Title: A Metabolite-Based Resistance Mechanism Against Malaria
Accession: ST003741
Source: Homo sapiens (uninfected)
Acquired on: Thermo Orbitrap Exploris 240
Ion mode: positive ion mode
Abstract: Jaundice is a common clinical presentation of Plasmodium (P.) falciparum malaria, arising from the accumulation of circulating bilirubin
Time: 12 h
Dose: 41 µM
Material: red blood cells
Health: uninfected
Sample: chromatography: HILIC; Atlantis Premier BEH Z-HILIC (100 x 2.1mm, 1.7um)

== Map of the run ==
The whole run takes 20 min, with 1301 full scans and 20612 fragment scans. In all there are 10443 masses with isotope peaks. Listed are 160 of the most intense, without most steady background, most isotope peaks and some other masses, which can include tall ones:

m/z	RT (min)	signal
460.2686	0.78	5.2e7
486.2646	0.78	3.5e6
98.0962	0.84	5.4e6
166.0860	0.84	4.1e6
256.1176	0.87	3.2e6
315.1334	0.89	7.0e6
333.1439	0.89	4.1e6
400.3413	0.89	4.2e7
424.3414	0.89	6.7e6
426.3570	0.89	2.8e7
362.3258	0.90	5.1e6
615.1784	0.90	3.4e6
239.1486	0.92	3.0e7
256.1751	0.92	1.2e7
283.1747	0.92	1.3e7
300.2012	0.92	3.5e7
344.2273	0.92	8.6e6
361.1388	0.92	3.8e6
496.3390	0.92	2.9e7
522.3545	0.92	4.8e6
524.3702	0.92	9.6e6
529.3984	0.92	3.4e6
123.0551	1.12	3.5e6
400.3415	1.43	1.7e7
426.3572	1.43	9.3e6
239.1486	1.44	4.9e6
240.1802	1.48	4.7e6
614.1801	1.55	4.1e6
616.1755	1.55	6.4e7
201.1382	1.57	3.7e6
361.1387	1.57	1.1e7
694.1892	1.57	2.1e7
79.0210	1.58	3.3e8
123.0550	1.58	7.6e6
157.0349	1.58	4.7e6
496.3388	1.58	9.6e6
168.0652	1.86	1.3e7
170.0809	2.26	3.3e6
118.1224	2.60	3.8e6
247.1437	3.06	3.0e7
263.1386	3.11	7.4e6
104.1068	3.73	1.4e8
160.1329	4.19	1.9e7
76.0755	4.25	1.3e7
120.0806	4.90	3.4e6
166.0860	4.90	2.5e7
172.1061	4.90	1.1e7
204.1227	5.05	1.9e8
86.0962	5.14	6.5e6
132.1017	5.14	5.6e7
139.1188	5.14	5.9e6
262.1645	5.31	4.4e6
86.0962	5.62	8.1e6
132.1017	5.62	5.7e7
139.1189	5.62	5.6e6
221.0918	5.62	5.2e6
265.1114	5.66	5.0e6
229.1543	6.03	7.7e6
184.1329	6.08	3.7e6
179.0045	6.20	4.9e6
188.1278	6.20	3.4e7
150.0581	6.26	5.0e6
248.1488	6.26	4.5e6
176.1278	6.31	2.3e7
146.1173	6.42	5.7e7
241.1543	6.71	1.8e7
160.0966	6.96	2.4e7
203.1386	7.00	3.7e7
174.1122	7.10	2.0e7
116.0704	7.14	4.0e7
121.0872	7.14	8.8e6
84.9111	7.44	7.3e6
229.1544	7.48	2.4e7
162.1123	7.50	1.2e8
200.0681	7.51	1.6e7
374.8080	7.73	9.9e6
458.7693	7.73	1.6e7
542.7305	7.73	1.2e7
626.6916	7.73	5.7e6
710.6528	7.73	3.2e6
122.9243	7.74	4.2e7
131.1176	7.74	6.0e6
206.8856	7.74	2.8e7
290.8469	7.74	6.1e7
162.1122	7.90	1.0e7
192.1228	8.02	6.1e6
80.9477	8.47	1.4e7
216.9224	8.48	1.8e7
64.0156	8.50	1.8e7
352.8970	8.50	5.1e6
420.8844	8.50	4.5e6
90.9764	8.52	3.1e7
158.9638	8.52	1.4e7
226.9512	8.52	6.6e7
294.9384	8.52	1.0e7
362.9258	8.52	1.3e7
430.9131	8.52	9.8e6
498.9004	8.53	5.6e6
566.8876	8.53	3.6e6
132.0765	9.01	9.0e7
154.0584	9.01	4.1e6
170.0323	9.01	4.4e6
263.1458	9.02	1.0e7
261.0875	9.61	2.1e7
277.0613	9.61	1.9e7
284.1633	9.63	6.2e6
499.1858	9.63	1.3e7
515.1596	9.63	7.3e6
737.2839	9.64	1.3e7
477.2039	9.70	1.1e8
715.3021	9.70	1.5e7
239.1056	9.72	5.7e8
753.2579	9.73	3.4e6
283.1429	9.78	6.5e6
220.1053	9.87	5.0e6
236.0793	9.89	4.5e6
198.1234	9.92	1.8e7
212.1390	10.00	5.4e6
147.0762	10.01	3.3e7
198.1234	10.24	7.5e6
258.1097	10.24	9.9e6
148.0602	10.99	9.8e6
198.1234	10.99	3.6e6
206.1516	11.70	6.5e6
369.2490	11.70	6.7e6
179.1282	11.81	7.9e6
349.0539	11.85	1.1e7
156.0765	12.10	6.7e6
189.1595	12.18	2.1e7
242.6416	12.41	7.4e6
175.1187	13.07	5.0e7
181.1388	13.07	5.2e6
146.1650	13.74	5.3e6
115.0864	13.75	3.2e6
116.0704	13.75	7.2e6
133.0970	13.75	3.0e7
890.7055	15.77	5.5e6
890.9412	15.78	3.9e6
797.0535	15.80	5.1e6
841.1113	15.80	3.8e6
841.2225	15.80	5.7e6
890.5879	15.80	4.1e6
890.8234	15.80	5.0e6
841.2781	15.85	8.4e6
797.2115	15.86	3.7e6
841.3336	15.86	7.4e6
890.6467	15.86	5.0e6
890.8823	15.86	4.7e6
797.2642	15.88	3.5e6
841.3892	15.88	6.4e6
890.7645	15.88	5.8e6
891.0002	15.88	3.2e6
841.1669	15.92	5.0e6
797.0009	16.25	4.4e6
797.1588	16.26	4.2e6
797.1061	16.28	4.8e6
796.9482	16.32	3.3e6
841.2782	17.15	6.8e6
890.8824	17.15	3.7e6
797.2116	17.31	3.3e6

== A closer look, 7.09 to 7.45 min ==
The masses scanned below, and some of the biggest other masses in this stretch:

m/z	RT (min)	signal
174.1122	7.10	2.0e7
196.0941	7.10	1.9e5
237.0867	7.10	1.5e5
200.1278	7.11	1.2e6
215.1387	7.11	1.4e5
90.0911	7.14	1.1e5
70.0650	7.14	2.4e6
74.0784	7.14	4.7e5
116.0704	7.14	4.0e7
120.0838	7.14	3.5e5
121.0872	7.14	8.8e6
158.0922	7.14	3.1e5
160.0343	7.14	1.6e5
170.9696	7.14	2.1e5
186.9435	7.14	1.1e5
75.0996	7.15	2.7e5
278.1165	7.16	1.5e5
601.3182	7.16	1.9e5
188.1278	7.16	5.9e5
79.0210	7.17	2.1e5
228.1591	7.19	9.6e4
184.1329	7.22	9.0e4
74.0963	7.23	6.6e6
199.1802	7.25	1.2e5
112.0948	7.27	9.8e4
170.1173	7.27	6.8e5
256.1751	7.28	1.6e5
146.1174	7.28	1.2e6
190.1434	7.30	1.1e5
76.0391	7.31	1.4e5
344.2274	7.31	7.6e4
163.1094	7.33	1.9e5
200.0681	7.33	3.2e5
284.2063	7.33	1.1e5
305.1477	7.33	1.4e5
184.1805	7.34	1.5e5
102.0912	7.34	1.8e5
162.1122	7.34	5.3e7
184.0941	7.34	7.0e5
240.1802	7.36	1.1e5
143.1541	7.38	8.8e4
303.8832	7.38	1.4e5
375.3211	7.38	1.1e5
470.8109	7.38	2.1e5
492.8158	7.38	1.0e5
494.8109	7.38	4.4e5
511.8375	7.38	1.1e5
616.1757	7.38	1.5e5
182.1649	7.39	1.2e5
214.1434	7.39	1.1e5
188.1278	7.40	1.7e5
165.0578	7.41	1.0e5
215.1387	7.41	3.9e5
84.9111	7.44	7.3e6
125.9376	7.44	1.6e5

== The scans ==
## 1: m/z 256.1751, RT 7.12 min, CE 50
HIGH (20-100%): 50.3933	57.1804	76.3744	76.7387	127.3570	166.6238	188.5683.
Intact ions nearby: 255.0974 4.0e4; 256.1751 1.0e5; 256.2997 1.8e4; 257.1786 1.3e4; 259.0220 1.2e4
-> Tentative composition C10H26NO6+. Another ion of the same compound would help confirm this. Some main peaks are unassigned, so the spectrum may be mixed.

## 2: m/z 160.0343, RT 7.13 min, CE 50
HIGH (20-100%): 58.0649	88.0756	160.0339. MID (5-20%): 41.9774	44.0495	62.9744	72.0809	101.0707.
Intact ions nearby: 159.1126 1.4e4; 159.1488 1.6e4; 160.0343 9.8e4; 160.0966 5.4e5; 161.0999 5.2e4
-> Unassigned. The spectrum may be mixed.

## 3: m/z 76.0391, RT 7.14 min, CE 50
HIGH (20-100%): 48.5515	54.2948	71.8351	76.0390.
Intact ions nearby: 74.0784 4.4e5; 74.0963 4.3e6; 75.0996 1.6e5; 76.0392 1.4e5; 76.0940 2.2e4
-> Tentative composition C2H6NO2+. This scan alone may not settle the call. Some main peaks are unassigned, so the spectrum may be mixed.

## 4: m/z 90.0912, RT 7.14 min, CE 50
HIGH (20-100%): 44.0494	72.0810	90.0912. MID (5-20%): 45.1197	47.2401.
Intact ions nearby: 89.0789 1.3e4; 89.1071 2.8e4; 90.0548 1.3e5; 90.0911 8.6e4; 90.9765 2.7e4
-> Precursor loses H2O to 72.0810, C2H6O to 44.0494. Assigned product ions: 72.0810 C4H10N+, 44.0494 C2H6N+. C4H12NO+; most likely C4H11NO as [M+H]+. No structure assigned. Class: Organonitrogen compounds. The spectrum may be mixed.
Structure candidates for C4H11NO [M+H]+, most likely first:
2-(ethylamino)ethanol, CCNCCO (0.27)
Dimethylethanolamine, CN(C)CCO (0.25)
3-(methylamino)propan-1-ol, CNCCCO (0.05)
other (0.43)

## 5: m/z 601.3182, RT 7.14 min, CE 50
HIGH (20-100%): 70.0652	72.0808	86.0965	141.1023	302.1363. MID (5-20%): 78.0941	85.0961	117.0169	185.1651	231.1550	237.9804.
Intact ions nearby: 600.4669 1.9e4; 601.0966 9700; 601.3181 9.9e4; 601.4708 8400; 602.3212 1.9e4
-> Fragments: 185.1651 C10H21N2O+, 141.1023 C7H13N2O+, 86.0965 C5H12N+, 72.0808 C4H10N+, 70.0652 C4H8N+. The ion is C26H45N6O10+.

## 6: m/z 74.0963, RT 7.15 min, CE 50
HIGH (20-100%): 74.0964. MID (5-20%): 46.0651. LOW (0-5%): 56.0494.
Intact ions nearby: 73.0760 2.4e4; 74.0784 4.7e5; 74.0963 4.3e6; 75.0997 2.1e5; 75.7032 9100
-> Precursor loses C2H4 to 46.0651. The ion is C4H12N+. Class: Organonitrogen compounds. May be an in-source fragment.

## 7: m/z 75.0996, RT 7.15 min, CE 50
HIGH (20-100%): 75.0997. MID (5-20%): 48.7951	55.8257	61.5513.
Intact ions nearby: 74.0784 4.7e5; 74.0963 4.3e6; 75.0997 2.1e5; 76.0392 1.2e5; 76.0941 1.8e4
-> The ion is C4H12N+. The selected precursor is its M+1 isotope peak.

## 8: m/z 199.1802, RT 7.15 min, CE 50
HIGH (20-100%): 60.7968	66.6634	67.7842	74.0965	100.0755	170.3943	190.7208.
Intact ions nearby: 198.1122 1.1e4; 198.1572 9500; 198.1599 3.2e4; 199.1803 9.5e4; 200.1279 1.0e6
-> Fragment formulas: 100.0755 C5H10NO+, 74.0965 C4H12N+. C11H23N2O+; most likely C11H22N2O as [M+H]+. No structure assigned. Class: Organic carbonic acids and derivatives.
Structure candidates for C11H22N2O [M+H]+, most likely first:
3-cyclohexyl-1,1-diethylurea, CCN(CC)C(=O)NC1CCCCC1 (0.22)
other (0.78)

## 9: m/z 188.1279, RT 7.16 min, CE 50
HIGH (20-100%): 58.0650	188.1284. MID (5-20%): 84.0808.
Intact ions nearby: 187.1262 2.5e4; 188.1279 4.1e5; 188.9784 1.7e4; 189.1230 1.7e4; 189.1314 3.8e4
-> Fragments: 84.0808 C5H10N+, 58.0650 C3H8N+. C9H18NO3+; most likely C9H17NO3 as [M+H]+. No structure assigned.

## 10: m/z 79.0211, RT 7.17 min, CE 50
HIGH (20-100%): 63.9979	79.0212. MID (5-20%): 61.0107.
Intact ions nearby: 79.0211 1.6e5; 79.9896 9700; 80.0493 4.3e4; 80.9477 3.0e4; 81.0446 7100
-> Precursor loses H2O to 61.0107. Best structure, with high confidence: Dimethyl sulfoxide, C[S+](C)[O-] (C2H6OS, [M+H]+).
Structure candidates for C2H6OS [M+H]+, most likely first:
Dimethyl sulfoxide, C[S+](C)[O-] (0.90)
other (0.10)

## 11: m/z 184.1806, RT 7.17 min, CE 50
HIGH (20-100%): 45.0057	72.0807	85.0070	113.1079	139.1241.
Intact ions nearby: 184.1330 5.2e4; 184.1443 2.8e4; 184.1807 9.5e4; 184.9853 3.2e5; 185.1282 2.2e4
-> Precursor loses C2H7N to 139.1241. C10H22N3+; most likely C10H21N3 as [M+H]+. No structure assigned. The spectrum may be mixed.

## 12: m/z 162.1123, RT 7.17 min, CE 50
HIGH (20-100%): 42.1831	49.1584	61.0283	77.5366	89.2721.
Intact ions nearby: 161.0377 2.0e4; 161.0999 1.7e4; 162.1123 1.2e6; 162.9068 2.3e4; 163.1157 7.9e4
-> The ion is C7H16NO3+. This scan alone may not settle the call. Some main peaks are unassigned, so the spectrum may be mixed.

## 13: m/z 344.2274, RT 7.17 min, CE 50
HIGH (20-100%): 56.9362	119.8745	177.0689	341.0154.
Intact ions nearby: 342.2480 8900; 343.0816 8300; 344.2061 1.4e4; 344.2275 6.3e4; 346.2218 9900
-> Tentative composition C14H34NO8+. This scan alone may not settle the call. Some main peaks are unassigned, so the spectrum may be mixed.

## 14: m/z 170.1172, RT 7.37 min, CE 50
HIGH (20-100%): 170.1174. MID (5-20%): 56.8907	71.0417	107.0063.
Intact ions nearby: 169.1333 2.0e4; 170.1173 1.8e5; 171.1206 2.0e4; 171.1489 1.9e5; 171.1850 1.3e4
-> Tentative composition C9H16NO2+.

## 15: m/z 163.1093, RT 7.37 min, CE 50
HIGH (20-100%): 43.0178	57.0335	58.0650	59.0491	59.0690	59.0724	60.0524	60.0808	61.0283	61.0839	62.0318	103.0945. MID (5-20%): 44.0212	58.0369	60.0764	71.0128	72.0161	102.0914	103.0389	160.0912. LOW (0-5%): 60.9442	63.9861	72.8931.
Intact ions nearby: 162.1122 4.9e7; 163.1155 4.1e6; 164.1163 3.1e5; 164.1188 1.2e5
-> Low-mass fragments fit 61.0283 C2H5O2+, 60.0808 C3H10N+, 59.0491 C3H7O+, 58.0650 C3H8N+, 43.0178 C2H3O+. The spectrum may be mixed.

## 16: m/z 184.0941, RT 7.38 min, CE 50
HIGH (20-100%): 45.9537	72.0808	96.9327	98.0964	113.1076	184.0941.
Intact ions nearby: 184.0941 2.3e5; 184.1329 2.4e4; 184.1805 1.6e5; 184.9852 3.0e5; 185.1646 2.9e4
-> This mass peaks at the same time as that of scan 12, and the two masses fit one molecule, C7H15NO3, as [M+H]+ there and [M+Na]+ here. So this ion is probably C7H15NNaO3+.

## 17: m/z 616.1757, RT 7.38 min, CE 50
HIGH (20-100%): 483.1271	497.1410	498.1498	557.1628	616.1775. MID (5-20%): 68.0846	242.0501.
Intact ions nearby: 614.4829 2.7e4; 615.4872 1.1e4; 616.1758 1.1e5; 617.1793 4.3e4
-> Tentative formulas, best first: C24H36NNaO14P+, score 0.22.

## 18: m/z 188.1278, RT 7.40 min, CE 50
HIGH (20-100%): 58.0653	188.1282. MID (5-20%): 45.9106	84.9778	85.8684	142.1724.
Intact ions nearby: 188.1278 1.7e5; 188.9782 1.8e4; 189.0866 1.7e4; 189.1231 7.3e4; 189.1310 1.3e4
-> C9H18NO3+; most likely C9H17NO3 as [M+H]+. No structure assigned.

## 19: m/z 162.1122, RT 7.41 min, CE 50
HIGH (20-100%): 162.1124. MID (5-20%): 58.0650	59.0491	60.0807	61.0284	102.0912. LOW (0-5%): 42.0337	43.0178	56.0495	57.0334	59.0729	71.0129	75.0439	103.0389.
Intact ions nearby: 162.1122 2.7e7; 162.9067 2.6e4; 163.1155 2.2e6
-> Precursor loses C2H4O2 to 102.0912. Assigned product ions: 61.0284 C2H5O2+, 60.0807 C3H10N+. Tentatively (2-hydroxy-3-methoxy-3-oxopropyl)-trimethylazanium, COC(=O)C(O)C[N+](C)(C)C (C7H16NO3, [M]+). Class: Organonitrogen compounds.
Structure candidates, most likely first:
(2-hydroxy-3-methoxy-3-oxopropyl)-trimethylazanium, COC(=O)C(O)C[N+](C)(C)C as [M]+ (0.56)
(2-carboxy-2-methoxyethyl)-trimethylazanium, COC(C[N+](C)(C)C)C(=O)[O-] as [M]+ (0.19)
Carnitine, C[N+](C)(C)CC(O)CC(=O)O as [M]+ (0.05)
other (0.20)

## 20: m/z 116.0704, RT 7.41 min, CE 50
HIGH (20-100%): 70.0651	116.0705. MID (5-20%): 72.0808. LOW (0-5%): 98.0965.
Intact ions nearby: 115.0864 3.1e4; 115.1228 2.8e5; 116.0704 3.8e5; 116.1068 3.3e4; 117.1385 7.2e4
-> Precursor loses CH2O2 to 70.0651. Peaks explained: 72.0808 C4H10N+, 70.0651 C4H8N+. C5H10NO2+; most likely C5H9NO2 as [M+H]+. No structure assigned. Class: Carboxylic acids and derivatives.
Structure candidates for C5H9NO2 [M+H]+, most likely first:
Proline, O=C(O)C1CCCN1 (0.37)
other (0.63)

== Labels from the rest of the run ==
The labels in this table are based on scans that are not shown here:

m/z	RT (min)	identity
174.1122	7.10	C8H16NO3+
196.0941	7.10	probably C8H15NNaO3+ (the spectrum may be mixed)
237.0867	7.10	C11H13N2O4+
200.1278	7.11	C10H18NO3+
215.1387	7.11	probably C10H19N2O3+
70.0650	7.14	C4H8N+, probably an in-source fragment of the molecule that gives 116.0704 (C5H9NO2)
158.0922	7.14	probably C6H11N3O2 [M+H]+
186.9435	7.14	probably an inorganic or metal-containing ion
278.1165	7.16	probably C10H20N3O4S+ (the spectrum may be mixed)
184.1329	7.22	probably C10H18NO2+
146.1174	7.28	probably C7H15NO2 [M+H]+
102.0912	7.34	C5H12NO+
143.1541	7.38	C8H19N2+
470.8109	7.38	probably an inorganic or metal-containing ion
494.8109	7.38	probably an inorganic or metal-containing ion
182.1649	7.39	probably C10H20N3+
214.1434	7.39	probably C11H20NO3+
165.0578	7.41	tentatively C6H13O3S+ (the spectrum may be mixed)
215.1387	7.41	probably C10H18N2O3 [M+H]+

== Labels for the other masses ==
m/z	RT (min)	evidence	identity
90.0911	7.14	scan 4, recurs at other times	probably C4H11NO [M+H]+ (the spectrum may be mixed) (perhaps background, or a peak's tail)
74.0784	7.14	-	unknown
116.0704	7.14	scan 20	probably C5H9NO2 [M+H]+
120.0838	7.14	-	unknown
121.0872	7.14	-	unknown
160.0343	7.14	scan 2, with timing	probably [M+2Na-H]+ of the molecule that gives 116.0704 (C5H9NO2)
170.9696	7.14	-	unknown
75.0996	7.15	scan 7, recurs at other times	perhaps an isotope peak of C4H12N+ (perhaps background, or a peak's tail)
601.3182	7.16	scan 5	C26H45N6O10+
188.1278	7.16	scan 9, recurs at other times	probably C9H17NO3 [M+H]+ (perhaps background, or a peak's tail)
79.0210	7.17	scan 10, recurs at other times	Dimethyl sulfoxide, C2H6OS [M+H]+, usually a lab contaminant (perhaps background, or a peak's tail)
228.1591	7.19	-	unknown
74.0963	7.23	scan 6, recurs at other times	C4H12N+ (perhaps background, or a peak's tail)
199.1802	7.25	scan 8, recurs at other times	probably C11H22N2O [M+H]+ (perhaps background, or a peak's tail)
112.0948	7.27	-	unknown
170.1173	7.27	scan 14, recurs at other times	tentatively C9H16NO2+ (perhaps background, or a peak's tail)
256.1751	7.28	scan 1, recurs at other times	tentatively C10H26NO6+ (the spectrum may be mixed) (perhaps background, or a peak's tail)
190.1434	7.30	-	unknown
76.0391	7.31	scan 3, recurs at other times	tentatively C2H6NO2+ (the spectrum may be mixed) (perhaps background, or a peak's tail)
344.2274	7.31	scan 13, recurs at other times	tentatively C14H34NO8+ (the spectrum may be mixed) (perhaps background, or a peak's tail)
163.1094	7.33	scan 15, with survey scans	probably an isotope peak of 162.1122
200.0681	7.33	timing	probably [M+K]+ of the molecule that gives 184.0941 (tentatively C7H15NO3)
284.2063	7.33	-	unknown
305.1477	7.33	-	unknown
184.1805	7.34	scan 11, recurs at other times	probably C10H21N3 [M+H]+ (the spectrum may be mixed) (perhaps background, or a peak's tail)
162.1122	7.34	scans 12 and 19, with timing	tentatively (2-hydroxy-3-methoxy-3-oxopropyl)-trimethylazanium, C7H16NO3 [M]+, though it may just be [M+H]+ of the molecule that gives 184.0941 (tentatively C7H15NO3)
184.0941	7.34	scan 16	tentatively C7H15NNaO3+, which with 200.0681 fits [M+Na]+ of C7H15NO3
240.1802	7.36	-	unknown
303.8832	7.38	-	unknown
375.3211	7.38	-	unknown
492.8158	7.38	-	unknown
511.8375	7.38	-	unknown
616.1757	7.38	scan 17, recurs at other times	unknown (perhaps background, or a peak's tail)
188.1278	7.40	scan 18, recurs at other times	probably C9H17NO3 [M+H]+ (perhaps background, or a peak's tail)
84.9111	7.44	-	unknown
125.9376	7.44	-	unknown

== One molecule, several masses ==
- At 7.14 min, 3 masses probably come from one molecule, C5H9NO2: 116.0704 [M+H]+, 160.0343 [M+2Na-H]+ and 70.0650 fragment.
- At 7.34 min, 2 masses probably come from one molecule, C7H15NO3: 184.0941 [M+Na]+ and 200.0681 [M+K]+.